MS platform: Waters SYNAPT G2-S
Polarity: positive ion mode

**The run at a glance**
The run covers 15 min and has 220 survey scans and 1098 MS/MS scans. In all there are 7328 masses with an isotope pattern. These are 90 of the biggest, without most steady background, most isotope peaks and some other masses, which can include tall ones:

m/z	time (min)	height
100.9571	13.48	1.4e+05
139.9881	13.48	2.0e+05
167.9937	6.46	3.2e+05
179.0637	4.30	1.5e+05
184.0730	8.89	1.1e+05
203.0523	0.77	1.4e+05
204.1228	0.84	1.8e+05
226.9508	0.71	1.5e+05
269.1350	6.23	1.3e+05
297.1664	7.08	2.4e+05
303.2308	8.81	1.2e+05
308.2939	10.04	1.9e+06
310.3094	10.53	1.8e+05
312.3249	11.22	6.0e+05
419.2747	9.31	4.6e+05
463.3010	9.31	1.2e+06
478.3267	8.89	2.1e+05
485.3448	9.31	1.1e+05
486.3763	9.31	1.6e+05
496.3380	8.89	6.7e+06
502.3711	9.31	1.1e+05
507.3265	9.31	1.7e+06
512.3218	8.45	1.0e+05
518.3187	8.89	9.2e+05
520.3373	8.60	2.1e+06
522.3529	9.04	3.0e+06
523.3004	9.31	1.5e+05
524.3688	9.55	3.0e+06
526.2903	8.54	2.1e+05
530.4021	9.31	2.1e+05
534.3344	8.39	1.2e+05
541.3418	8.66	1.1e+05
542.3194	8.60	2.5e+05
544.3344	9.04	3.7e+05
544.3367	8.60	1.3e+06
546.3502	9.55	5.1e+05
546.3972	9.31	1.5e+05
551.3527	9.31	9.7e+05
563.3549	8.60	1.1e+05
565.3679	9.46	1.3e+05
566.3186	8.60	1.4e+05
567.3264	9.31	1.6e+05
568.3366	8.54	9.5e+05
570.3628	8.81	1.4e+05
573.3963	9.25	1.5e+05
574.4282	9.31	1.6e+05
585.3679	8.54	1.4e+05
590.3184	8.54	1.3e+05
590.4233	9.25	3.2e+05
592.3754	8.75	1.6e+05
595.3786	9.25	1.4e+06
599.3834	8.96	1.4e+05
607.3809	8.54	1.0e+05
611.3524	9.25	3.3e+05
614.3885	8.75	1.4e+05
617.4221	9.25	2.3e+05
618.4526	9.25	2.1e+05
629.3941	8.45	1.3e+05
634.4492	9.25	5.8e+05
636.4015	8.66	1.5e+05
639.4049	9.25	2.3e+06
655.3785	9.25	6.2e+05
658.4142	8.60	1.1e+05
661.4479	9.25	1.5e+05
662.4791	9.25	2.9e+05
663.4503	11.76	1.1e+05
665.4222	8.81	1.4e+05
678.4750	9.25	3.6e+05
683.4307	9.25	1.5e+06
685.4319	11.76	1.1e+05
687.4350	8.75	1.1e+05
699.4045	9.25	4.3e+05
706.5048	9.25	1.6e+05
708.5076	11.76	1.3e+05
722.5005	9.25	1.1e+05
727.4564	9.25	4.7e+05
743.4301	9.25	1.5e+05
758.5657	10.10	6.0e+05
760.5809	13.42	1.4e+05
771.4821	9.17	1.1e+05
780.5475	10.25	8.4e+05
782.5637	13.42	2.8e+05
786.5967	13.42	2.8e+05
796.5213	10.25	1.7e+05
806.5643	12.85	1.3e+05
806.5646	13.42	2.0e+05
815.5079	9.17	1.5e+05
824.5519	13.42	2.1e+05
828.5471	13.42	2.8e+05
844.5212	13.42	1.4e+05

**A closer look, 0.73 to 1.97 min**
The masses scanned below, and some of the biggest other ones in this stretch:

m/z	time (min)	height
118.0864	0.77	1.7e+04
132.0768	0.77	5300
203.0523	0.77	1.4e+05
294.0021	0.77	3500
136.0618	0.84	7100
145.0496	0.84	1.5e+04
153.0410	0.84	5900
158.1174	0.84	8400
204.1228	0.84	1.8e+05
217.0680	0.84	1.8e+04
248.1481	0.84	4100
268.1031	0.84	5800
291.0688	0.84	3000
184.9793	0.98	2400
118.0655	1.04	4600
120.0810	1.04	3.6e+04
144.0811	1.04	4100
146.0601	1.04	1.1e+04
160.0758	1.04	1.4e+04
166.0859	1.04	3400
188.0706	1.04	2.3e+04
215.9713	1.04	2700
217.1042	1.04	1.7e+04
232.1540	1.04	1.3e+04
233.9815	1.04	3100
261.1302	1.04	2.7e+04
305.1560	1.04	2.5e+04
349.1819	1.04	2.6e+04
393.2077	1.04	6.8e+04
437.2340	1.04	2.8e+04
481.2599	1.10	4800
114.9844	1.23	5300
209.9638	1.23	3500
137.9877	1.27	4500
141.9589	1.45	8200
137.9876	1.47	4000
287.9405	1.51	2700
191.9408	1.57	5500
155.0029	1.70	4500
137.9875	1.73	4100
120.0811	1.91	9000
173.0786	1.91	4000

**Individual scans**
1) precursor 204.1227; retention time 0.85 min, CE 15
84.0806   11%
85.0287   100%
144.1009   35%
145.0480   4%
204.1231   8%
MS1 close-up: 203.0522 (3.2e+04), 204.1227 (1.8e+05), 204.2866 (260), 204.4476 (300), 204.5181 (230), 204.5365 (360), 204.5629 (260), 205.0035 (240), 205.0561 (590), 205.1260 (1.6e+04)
Composition C9H18NO4+; not identified further. A better scan would help confirm this. Estimated probability 0.98.
Annotated peaks:
204.1231 precursor
85.0287 C4H5O2+
84.0806 C5H10N+

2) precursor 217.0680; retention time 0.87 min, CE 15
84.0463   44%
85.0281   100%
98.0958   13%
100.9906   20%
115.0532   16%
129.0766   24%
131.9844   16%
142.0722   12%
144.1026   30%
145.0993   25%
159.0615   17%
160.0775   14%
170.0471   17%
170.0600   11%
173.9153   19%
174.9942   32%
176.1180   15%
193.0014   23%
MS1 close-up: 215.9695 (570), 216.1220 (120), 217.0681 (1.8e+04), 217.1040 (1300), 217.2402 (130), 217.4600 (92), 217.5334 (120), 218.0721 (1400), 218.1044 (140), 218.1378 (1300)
Ion formula probably C7H14NaO6+. The call may need more than this one scan. Much of the strong signal is not assigned to this ion.

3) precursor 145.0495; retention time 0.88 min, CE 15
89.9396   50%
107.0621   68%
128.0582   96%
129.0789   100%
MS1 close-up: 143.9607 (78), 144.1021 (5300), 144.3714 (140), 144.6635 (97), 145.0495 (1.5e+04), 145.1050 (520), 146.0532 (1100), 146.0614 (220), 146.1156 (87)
Ion formula probably C6H9O4+. Much of the strong signal is not assigned to this ion.

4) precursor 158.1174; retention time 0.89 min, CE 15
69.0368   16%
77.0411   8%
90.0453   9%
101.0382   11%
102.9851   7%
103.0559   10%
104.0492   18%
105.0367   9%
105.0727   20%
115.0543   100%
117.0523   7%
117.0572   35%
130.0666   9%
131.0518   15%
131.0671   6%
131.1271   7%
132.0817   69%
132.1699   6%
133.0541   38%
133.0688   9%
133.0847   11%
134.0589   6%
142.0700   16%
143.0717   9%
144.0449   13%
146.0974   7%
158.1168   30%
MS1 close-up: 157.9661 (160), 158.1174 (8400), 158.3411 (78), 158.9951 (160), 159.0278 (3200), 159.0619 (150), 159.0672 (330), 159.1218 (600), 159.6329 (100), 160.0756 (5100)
Ion formula probably C8H16NO2+. Much of the strong signal is not assigned to this ion.

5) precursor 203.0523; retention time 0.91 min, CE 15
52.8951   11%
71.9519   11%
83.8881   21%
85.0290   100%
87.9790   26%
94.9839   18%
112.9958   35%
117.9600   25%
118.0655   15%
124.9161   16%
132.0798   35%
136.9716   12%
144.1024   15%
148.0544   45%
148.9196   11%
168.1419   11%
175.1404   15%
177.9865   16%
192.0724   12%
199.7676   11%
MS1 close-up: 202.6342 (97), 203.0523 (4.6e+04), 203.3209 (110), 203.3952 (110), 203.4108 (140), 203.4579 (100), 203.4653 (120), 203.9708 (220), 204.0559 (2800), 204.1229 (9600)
No confident match or formula.

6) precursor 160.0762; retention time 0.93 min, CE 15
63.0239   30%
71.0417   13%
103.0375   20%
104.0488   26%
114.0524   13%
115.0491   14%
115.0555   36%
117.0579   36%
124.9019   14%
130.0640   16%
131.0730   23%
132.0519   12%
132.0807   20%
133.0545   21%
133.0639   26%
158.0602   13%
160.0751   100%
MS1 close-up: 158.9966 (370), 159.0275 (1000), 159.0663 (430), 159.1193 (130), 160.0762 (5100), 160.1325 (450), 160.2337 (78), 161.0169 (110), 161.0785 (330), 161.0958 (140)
Likely formula C10H9NO ([M+H]+, ion C10H10NO+). A better scan would help confirm this. Estimated probability 0.74.
Annotated peaks:
160.0751 precursor
133.0639 C9H9O+ (HCN lost)
132.0807 C9H10N+ (CO lost)
131.0730 C9H9N+•
117.0579 C8H7N+•
115.0555 C9H7+ (CH3NO lost)
104.0488 C7H6N+ (C3H4O lost)
63.0239 C5H3+ (C5H7NO lost)

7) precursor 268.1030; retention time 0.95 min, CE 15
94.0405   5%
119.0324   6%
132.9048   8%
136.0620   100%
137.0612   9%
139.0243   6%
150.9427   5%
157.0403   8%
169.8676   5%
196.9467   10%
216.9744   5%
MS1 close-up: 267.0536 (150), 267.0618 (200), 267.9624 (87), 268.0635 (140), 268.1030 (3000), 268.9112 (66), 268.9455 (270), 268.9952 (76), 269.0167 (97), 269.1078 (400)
Likely formula C10H13N5O4 ([M+H]+, ion C10H14N5O4+). Estimated probability 0.87. Class: Purine nucleosides.
Annotated peaks:
157.0403 C9H5N2O+
139.0243 C4H3N4O2+
136.0620 C5H6N5+
94.0405 C4H4N3+
Possible structures for C10H13N5O4 [M+H]+ (probability):
Adenosine, Nc1ncnc2c1ncn2C1OC(CO)C(O)C1O, p=0.11
not listed, p=0.89

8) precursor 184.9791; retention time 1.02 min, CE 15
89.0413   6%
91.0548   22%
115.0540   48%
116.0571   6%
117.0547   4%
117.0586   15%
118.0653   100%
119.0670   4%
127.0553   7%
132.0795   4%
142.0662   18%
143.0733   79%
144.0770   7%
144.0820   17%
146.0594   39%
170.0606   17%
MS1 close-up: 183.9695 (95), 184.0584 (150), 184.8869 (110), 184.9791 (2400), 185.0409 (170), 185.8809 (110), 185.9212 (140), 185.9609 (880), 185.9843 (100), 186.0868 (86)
Not annotated.

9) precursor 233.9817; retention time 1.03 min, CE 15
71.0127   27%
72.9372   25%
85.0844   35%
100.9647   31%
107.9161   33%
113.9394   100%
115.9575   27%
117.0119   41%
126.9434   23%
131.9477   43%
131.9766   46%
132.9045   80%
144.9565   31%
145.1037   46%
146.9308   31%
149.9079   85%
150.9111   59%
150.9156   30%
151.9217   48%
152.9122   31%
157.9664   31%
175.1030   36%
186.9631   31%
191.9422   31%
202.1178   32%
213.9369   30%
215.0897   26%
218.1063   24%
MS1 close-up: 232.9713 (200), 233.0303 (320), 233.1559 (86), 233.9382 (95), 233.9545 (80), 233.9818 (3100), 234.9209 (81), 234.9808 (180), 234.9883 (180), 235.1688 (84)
Unknown.

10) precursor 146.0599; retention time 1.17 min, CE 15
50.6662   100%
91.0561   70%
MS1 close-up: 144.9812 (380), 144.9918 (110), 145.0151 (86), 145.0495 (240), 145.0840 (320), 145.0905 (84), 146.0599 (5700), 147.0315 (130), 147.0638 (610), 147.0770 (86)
Ion formula probably C9H8NO+. A better scan would help confirm this. Much of the strong signal is not assigned to this ion.

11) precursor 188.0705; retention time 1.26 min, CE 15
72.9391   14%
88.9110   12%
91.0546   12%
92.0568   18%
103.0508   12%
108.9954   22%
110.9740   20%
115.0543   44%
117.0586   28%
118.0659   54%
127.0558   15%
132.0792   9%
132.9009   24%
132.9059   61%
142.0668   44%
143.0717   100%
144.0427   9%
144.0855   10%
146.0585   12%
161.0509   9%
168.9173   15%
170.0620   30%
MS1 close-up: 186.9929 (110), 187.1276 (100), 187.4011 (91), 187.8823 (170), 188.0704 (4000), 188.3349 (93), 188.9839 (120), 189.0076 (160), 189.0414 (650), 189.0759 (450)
Composition C11H10NO2+; not identified further. A better scan would help confirm this.

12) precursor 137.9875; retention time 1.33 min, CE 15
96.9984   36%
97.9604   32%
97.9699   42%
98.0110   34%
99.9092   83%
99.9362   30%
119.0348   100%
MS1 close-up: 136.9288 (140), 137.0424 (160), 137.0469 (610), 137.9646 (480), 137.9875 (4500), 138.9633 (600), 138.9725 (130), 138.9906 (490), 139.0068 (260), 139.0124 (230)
Reads as inorganic or metal-containing ion. A better scan would help confirm this. Estimated probability 0.77.

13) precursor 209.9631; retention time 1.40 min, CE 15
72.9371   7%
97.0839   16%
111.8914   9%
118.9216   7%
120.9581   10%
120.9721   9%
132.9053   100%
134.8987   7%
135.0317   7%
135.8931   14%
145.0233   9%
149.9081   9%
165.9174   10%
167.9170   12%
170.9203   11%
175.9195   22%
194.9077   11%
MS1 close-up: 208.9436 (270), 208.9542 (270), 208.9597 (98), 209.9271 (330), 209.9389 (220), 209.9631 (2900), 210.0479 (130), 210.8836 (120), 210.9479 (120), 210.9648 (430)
Reads as inorganic or metal-containing ion. A better scan would help confirm this. Estimated probability 0.78.

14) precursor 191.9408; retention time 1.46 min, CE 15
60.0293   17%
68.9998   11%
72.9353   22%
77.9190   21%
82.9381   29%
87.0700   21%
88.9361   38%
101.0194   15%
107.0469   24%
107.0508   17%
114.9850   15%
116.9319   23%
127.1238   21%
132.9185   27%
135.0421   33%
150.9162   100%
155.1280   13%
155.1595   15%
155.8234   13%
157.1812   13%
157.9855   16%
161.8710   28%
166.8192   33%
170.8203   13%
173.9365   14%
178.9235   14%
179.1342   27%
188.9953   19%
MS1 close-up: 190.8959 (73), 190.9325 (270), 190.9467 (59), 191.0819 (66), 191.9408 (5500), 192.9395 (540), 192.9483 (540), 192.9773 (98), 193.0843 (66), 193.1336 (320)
Reads as inorganic or metal-containing ion. A better scan would help confirm this. Estimated probability 0.73.

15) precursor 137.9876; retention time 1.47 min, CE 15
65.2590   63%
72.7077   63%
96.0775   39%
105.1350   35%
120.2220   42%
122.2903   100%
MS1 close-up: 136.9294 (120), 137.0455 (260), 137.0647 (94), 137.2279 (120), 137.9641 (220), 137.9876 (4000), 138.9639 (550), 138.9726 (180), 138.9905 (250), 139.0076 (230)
Reads as inorganic or metal-containing ion. A better scan would help confirm this. Estimated probability 0.78.

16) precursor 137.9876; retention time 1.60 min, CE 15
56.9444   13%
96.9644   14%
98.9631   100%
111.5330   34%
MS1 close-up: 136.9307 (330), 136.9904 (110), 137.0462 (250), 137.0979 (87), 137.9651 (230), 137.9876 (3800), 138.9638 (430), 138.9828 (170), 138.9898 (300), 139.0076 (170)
Reads as inorganic or metal-containing ion. A better scan would help confirm this. Estimated probability 0.78.

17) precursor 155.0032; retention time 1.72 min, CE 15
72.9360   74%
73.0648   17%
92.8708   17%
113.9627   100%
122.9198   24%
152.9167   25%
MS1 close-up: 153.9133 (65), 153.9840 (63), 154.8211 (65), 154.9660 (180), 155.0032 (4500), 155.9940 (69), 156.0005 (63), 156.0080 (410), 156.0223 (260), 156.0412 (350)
Reads as inorganic or metal-containing ion. A better scan would help confirm this. Estimated probability 0.78.

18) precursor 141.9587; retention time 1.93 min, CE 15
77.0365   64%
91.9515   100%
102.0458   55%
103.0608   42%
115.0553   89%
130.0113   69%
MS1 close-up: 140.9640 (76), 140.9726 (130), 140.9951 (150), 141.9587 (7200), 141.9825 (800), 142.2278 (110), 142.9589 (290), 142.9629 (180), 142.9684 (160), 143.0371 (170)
Reads as inorganic or metal-containing ion. A better scan would help confirm this. Estimated probability 0.75.

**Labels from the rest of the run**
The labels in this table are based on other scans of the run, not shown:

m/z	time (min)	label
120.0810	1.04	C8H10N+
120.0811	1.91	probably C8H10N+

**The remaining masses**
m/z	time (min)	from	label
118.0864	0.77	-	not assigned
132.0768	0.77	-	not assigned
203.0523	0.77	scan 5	not assigned
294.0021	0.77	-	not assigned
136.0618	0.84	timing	probably an in-source fragment of the molecule that gives 268.1031 (C10H13N5O4)
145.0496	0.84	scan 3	tentatively C6H9O4+ (the spectrum may be mixed)
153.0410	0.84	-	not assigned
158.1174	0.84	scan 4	tentatively C8H16NO2+ (the spectrum may be mixed)
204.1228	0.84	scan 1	probably C9H18NO4+
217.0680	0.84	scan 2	tentatively C7H14NaO6+ (the spectrum may be mixed)
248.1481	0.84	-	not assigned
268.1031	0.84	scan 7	probably C10H13N5O4 [M+H]+
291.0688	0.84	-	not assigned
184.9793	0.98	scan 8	not assigned
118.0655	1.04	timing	probably an in-source fragment of the molecule that gives 188.0706 (C11H10NO2+)
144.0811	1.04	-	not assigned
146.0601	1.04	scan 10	tentatively C9H8NO+ (the spectrum may be mixed)
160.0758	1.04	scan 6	probably C10H9NO [M+H]+
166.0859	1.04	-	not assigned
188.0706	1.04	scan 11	probably C11H10NO2+
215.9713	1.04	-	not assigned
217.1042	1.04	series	likely a PEG-type polymer or detergent, in a series with steps of C2H4O
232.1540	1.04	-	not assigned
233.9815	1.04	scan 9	not assigned
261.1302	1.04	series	likely a PEG-type polymer or detergent, in a series with steps of C2H4O
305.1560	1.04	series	likely a PEG-type polymer or detergent, in a series with steps of C2H4O
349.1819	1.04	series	likely a PEG-type polymer or detergent, in a series with steps of C2H4O
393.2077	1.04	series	likely a PEG-type polymer or detergent, in a series with steps of C2H4O
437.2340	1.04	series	likely a PEG-type polymer or detergent, in a series with steps of C2H4O
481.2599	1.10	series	likely a PEG-type polymer or detergent, in a series with steps of C2H4O
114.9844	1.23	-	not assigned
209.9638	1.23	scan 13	probably an inorganic or metal-containing ion
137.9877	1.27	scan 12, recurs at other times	probably an inorganic or metal-containing ion (perhaps background, or a peak's tail)
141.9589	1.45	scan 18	probably an inorganic or metal-containing ion
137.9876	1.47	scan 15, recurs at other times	probably an inorganic or metal-containing ion (perhaps background, or a peak's tail)
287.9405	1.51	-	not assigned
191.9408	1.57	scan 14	probably an inorganic or metal-containing ion
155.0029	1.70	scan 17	probably an inorganic or metal-containing ion
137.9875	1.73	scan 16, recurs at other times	probably an inorganic or metal-containing ion (perhaps background, or a peak's tail)
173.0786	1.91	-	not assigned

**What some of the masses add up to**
- At 0.84 min, 2 masses probably come from one molecule, C10H13N5O4: 268.1031 [M+H]+ and 136.0618 fragment.